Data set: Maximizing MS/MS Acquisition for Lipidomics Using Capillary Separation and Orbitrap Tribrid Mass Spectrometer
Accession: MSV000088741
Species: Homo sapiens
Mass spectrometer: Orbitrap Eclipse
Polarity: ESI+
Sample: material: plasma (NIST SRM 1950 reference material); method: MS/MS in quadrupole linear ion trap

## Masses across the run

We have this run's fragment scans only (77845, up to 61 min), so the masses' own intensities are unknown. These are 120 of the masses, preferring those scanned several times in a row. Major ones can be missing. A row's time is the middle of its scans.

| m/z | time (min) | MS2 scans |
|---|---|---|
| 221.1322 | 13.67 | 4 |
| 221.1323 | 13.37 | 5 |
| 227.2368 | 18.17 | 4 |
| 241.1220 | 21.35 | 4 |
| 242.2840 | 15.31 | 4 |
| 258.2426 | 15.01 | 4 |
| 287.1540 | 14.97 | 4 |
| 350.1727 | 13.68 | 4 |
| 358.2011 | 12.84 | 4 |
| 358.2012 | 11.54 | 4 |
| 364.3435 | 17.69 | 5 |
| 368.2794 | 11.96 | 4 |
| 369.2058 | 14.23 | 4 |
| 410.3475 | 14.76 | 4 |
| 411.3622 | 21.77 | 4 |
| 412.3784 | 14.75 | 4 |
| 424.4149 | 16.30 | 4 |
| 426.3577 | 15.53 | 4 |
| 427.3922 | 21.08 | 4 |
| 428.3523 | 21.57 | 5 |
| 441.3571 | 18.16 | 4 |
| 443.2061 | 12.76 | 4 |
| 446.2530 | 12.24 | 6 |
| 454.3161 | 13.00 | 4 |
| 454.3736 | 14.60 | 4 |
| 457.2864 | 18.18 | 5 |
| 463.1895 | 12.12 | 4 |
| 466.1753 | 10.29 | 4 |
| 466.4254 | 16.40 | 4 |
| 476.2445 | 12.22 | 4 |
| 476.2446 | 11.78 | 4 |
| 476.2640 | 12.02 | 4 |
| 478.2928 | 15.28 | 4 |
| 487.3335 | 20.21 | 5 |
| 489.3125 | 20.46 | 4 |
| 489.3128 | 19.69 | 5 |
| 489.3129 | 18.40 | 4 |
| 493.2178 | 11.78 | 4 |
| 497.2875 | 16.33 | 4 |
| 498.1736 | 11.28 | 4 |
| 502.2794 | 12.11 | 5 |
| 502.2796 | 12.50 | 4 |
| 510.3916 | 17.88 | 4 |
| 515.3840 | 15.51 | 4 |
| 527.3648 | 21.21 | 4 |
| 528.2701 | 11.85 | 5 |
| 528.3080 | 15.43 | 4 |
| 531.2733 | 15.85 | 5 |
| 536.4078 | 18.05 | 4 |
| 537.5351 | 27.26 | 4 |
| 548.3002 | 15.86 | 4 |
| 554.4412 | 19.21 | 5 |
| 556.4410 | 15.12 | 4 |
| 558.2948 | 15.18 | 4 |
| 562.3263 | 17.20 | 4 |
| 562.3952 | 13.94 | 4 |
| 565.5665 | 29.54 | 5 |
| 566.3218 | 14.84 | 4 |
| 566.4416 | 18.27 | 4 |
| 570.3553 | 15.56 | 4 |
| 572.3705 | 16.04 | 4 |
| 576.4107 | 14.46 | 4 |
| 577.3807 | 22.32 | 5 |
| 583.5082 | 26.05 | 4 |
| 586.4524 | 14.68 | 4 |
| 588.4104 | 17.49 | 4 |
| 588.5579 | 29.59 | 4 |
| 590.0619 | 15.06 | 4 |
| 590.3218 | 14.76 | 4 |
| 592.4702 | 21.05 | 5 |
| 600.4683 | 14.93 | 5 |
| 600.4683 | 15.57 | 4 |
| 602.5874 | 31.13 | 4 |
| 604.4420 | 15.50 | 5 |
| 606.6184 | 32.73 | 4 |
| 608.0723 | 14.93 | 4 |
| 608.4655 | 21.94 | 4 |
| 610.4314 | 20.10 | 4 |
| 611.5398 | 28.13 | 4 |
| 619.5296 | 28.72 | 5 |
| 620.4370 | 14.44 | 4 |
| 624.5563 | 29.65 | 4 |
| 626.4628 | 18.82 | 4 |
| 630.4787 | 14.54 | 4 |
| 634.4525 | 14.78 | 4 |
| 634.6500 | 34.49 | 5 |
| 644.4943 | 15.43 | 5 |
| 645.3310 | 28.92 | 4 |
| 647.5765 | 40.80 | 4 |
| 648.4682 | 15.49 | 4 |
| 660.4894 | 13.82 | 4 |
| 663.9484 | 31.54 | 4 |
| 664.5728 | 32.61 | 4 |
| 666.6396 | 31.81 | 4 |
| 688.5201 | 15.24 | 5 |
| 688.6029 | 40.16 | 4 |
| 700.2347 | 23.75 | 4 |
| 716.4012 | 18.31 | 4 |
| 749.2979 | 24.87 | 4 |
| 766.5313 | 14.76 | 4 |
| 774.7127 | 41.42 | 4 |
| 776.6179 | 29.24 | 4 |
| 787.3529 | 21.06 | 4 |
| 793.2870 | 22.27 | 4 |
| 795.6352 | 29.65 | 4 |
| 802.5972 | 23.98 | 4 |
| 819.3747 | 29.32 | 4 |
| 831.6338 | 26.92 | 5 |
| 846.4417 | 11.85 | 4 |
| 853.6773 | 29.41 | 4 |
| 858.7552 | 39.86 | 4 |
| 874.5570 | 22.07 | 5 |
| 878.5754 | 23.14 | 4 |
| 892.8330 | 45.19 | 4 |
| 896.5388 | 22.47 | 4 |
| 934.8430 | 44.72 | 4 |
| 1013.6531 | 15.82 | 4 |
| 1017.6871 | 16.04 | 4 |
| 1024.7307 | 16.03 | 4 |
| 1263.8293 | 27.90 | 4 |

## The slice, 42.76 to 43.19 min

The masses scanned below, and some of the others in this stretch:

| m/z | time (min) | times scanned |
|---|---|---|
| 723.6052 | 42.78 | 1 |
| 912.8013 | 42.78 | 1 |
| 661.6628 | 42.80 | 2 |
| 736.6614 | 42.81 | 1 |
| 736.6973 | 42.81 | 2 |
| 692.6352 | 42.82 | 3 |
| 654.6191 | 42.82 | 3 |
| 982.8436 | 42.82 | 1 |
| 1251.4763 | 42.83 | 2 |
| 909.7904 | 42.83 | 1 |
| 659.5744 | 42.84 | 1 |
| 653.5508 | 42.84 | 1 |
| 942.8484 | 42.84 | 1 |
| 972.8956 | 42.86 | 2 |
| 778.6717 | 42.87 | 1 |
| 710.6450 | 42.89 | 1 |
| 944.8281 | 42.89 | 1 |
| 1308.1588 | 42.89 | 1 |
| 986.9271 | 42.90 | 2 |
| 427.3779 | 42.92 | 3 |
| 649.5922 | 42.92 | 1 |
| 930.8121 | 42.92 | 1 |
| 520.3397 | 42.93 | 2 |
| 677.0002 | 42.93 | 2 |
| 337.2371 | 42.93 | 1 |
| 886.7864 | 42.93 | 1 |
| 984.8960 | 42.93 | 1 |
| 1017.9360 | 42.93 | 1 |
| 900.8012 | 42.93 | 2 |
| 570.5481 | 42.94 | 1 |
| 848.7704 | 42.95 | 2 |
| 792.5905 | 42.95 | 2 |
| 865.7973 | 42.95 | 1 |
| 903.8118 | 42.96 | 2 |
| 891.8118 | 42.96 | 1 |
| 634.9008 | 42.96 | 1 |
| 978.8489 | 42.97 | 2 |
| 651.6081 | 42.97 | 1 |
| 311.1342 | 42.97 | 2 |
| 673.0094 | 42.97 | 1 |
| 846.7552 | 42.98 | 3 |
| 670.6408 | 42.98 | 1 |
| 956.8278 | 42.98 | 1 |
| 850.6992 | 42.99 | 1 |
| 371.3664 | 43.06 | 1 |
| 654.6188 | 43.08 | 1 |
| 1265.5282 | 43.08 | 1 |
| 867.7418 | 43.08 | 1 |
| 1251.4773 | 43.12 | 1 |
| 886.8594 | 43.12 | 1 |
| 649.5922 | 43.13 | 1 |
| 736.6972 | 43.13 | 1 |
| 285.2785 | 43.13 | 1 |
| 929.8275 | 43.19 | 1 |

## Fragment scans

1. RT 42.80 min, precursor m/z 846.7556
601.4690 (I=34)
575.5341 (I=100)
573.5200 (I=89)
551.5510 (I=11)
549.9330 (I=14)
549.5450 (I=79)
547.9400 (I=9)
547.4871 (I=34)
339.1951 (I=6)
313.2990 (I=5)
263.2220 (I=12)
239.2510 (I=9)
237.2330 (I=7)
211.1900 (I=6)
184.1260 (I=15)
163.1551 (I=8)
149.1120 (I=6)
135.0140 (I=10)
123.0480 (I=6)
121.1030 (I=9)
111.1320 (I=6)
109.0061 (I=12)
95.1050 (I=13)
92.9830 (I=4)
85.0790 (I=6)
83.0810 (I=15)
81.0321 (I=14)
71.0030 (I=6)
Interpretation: Ion formula probably C53H100NO6+.

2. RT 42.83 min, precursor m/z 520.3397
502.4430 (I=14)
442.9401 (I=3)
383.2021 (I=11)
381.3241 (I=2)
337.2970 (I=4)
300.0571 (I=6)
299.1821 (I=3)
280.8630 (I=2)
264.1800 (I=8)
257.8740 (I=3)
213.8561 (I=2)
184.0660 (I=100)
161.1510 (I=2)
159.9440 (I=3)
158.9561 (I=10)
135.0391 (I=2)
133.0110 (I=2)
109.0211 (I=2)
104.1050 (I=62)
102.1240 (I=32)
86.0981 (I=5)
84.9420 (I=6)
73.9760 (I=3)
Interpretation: Composition C26H51NO7P+; not identified further.

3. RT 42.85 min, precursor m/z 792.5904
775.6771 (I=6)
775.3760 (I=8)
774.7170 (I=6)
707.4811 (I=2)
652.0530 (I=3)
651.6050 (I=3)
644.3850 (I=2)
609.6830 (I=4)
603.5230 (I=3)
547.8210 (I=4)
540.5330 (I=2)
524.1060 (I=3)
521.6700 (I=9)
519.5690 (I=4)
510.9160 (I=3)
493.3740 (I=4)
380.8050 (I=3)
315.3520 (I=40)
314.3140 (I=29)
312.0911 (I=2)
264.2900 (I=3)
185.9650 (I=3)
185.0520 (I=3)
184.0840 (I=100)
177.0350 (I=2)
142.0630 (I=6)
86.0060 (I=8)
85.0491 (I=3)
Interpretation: Ion formula probably C46H83NO7P+. Some main peaks are unassigned, so the spectrum may be mixed.

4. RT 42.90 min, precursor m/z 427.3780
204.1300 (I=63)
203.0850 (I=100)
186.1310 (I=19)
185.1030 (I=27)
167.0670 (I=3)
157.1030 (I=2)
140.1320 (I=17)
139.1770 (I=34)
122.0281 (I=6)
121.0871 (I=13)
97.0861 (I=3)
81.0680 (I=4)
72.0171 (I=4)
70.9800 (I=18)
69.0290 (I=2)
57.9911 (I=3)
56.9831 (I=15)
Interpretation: Ion formula probably C26H51O4+. Some main peaks are unassigned, so the spectrum may be mixed.

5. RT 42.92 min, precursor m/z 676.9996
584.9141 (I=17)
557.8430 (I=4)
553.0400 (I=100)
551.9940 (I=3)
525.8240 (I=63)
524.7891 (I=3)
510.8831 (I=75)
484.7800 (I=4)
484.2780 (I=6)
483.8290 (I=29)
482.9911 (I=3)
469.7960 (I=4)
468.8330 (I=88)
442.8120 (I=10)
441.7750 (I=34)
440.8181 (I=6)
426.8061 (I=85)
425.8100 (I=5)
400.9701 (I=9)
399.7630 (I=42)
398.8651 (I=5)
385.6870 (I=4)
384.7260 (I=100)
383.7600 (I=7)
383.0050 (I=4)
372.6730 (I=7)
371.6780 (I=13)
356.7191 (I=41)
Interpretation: Likely inorganic or metal-containing ion. Estimated probability 0.65.

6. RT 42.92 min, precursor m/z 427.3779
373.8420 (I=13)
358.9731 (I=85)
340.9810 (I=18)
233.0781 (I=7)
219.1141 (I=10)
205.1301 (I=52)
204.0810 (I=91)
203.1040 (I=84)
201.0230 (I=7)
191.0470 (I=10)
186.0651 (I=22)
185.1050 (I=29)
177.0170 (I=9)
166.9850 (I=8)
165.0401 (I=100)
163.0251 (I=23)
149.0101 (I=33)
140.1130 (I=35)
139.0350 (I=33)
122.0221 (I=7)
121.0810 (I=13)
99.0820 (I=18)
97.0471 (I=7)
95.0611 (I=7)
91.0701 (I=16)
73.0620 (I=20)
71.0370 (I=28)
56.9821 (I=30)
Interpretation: Ion formula probably C26H51O4+. This scan alone may not settle the call. Some main peaks are unassigned, so the spectrum may be mixed.

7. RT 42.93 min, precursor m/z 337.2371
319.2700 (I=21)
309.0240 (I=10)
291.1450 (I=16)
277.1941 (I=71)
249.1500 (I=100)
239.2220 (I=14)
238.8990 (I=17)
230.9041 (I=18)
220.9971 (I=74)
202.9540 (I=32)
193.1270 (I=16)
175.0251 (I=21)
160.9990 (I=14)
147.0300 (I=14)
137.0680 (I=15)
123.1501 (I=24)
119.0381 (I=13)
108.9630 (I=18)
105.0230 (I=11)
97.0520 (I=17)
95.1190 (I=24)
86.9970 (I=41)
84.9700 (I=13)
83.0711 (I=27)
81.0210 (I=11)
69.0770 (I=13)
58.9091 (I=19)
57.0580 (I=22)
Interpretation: Ion formula probably C20H33O4+. This scan alone may not settle the call. Some main peaks are unassigned, so the spectrum may be mixed.

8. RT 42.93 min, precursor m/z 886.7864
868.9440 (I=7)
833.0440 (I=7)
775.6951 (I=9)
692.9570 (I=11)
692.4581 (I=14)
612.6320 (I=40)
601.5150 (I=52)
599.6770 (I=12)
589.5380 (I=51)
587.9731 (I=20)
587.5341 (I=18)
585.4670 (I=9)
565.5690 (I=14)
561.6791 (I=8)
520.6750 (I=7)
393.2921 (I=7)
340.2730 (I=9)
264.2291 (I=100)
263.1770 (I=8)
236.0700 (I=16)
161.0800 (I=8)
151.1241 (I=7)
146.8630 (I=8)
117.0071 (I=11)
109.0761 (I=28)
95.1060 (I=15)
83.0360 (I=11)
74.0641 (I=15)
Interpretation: Ion formula probably C56H104NO6+.

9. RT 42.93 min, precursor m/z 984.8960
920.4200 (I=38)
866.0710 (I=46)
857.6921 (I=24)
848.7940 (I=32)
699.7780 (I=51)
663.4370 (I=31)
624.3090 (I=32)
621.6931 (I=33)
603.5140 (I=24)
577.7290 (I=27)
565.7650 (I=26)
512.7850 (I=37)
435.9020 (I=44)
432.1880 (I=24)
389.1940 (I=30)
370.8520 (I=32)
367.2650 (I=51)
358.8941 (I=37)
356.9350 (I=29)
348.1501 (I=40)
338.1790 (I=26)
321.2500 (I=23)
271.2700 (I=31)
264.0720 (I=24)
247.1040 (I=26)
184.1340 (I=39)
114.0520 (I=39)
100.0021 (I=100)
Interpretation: Composition C63H118NO6+; not identified further.

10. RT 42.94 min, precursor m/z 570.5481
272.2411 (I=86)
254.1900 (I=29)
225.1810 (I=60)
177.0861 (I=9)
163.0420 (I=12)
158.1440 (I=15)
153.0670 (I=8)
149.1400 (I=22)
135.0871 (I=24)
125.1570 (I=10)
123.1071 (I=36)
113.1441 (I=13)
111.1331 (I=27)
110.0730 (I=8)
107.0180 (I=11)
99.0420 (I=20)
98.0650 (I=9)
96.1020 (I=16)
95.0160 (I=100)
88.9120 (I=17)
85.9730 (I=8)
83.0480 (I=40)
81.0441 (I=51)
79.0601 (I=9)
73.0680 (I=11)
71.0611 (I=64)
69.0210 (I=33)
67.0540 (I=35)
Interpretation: No confident match or formula.

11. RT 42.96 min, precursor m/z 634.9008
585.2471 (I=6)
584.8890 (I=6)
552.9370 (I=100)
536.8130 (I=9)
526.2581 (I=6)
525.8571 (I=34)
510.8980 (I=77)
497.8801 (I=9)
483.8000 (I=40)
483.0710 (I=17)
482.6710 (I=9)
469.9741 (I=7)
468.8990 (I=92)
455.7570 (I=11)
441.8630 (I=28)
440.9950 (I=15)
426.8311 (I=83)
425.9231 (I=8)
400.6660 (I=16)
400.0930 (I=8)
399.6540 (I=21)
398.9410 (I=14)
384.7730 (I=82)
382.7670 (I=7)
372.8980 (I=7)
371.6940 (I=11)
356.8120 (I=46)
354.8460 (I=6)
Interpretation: Likely inorganic or metal-containing ion. Estimated probability 0.65.

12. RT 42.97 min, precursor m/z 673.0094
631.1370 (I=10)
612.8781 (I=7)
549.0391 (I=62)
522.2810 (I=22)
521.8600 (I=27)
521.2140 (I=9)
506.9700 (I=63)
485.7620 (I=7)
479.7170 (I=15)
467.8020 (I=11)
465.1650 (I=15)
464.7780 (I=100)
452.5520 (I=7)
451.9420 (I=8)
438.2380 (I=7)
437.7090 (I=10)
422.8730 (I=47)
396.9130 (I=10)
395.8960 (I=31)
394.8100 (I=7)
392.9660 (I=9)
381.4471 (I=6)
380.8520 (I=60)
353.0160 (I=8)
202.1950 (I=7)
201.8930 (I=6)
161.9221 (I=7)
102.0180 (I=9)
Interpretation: Likely inorganic or metal-containing ion. Estimated probability 0.65.

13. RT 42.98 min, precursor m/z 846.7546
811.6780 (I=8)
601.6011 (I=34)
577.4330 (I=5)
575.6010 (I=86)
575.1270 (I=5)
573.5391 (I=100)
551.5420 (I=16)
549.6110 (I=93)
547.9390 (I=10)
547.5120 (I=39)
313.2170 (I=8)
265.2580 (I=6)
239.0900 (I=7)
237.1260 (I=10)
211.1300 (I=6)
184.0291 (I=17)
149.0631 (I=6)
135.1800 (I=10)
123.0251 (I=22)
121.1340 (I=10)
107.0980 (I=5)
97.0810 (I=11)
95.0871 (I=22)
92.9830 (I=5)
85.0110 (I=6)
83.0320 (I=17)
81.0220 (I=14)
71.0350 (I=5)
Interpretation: Ion formula probably C53H100NO6+. Some main peaks are unassigned, so the spectrum may be mixed.

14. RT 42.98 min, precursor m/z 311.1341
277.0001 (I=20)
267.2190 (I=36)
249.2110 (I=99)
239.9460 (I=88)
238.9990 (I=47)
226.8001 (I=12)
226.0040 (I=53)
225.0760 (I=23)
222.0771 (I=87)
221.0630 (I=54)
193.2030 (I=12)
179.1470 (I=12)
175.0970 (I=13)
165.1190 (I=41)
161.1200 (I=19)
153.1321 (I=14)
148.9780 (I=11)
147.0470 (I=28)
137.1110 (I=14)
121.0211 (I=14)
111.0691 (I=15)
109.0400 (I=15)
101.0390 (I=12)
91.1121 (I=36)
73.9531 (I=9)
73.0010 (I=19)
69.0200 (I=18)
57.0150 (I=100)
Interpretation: Likely siloxane background ion. This scan alone may not settle the call. Estimated probability 0.93.

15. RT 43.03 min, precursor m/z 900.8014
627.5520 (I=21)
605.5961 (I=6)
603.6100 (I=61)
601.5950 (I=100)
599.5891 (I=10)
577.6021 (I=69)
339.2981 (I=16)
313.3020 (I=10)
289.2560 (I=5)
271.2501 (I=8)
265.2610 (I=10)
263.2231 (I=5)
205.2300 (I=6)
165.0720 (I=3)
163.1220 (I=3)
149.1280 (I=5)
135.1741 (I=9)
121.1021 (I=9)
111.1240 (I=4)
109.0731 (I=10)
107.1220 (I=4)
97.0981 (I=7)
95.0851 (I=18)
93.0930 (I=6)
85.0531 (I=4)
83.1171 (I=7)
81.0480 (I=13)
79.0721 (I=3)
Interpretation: Composition C57H106NO6+; not identified further.

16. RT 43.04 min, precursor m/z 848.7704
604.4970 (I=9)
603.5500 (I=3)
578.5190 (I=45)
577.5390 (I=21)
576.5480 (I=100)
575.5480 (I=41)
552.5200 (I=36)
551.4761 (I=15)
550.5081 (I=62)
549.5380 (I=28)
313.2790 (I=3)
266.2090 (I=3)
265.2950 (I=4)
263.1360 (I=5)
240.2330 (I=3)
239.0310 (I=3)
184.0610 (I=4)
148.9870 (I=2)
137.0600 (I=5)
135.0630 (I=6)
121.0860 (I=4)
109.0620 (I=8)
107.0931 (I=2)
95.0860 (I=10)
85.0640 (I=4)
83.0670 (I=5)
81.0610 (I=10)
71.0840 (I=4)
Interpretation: Ion formula probably C53H102NO6+.

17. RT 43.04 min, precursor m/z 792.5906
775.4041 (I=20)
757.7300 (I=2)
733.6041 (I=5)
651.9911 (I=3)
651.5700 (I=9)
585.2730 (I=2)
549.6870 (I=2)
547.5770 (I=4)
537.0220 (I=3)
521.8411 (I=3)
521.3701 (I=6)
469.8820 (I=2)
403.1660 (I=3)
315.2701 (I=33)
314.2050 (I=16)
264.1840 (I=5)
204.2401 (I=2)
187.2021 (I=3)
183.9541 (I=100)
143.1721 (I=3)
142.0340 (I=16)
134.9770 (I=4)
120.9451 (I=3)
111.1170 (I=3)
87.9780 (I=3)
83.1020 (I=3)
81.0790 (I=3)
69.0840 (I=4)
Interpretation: Ion formula probably C46H83NO7P+.

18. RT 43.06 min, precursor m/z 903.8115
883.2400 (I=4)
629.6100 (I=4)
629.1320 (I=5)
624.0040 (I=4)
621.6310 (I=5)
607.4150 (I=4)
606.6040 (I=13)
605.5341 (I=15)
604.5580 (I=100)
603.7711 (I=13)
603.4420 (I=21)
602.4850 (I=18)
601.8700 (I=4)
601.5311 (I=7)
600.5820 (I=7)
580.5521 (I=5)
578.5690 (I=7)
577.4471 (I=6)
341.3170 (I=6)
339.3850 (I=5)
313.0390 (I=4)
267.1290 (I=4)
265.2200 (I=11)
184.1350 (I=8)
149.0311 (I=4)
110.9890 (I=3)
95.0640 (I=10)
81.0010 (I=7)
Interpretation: Ion formula probably C56H107N2O6+. This ion alone may not settle the call.

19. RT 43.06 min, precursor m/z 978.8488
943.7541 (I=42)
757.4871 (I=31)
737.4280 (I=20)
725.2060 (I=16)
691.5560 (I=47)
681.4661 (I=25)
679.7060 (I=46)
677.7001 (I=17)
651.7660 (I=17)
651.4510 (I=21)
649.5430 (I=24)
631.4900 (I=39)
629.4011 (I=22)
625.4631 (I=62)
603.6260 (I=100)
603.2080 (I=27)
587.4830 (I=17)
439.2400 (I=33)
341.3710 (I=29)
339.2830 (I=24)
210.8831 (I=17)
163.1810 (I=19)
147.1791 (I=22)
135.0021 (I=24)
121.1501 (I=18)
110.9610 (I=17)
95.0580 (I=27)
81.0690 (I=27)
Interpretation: Ion formula probably C63H112NO6+. Some main peaks are unassigned, so the spectrum may be mixed.

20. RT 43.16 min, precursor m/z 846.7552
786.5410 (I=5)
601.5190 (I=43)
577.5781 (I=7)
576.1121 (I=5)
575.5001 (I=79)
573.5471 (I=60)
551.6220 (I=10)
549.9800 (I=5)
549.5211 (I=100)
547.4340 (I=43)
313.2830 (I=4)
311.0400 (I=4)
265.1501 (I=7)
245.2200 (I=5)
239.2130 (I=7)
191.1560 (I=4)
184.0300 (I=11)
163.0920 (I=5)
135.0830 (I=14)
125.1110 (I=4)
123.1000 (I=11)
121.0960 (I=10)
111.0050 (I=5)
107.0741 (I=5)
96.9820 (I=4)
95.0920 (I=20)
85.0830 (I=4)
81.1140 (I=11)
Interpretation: Composition C53H100NO6+; not identified further. Estimated probability 0.96. Class: Glycerolipids.
Peaks: 547.4340 C34H59O5+; 549.5211 C36H69O3+; 573.5471 C38H71NO2+•; 575.5001 C37H67O4+; 601.5190 C39H69O4+

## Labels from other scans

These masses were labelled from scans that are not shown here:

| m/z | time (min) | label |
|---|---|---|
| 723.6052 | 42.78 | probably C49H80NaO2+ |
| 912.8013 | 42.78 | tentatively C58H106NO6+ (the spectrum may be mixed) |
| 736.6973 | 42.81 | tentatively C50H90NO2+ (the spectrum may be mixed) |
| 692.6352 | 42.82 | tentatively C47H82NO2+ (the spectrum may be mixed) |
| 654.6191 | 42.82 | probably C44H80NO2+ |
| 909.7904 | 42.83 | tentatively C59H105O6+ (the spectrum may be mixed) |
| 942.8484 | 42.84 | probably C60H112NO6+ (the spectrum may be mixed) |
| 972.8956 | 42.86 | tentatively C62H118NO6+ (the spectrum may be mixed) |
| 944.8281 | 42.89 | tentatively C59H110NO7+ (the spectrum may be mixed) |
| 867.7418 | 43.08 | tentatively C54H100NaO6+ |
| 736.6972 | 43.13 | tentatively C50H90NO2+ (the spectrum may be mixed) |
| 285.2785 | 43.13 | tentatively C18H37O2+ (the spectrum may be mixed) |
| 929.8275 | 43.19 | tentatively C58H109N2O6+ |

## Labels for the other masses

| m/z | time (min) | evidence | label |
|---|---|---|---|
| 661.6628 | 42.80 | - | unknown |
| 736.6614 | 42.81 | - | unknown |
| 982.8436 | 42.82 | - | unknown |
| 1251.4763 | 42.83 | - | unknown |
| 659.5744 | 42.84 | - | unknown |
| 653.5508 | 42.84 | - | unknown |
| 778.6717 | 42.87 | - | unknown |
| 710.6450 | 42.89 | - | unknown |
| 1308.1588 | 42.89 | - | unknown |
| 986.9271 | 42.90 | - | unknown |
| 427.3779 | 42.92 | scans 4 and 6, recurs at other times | tentatively C26H51O4+ (the spectrum may be mixed) (perhaps background, or a peak's tail) |
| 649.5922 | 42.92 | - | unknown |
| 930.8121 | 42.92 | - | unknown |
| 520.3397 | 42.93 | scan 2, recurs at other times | probably C26H51NO7P+ (perhaps background, or a peak's tail) |
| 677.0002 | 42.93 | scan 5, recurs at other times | probably an inorganic or metal-containing ion (perhaps background, or a peak's tail) |
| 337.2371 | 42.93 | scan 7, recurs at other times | tentatively C20H33O4+ (the spectrum may be mixed) (perhaps background, or a peak's tail) |
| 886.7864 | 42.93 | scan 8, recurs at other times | tentatively C56H104NO6+ (perhaps background, or a peak's tail) |
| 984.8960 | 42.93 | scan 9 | probably C63H118NO6+ |
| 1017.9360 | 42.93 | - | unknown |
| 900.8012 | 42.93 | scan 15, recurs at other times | probably C57H106NO6+ (perhaps background, or a peak's tail) |
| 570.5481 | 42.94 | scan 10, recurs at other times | unknown (perhaps background, or a peak's tail) |
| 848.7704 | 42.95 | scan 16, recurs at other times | tentatively C53H102NO6+ (perhaps background, or a peak's tail) |
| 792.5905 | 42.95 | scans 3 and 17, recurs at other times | tentatively C46H83NO7P+ (the spectrum may be mixed) (perhaps background, or a peak's tail) |
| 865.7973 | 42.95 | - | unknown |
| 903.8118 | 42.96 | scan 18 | tentatively C56H107N2O6+ |
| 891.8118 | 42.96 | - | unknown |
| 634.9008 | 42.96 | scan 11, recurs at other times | probably an inorganic or metal-containing ion (perhaps background, or a peak's tail) |
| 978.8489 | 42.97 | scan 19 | tentatively C63H112NO6+ (the spectrum may be mixed) |
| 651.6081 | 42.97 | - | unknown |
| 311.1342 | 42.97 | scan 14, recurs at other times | probably a siloxane background ion (perhaps background, or a peak's tail) |
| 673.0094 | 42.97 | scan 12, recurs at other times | probably an inorganic or metal-containing ion (perhaps background, or a peak's tail) |
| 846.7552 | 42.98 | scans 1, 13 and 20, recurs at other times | tentatively C53H100NO6+ (perhaps background, or a peak's tail) |
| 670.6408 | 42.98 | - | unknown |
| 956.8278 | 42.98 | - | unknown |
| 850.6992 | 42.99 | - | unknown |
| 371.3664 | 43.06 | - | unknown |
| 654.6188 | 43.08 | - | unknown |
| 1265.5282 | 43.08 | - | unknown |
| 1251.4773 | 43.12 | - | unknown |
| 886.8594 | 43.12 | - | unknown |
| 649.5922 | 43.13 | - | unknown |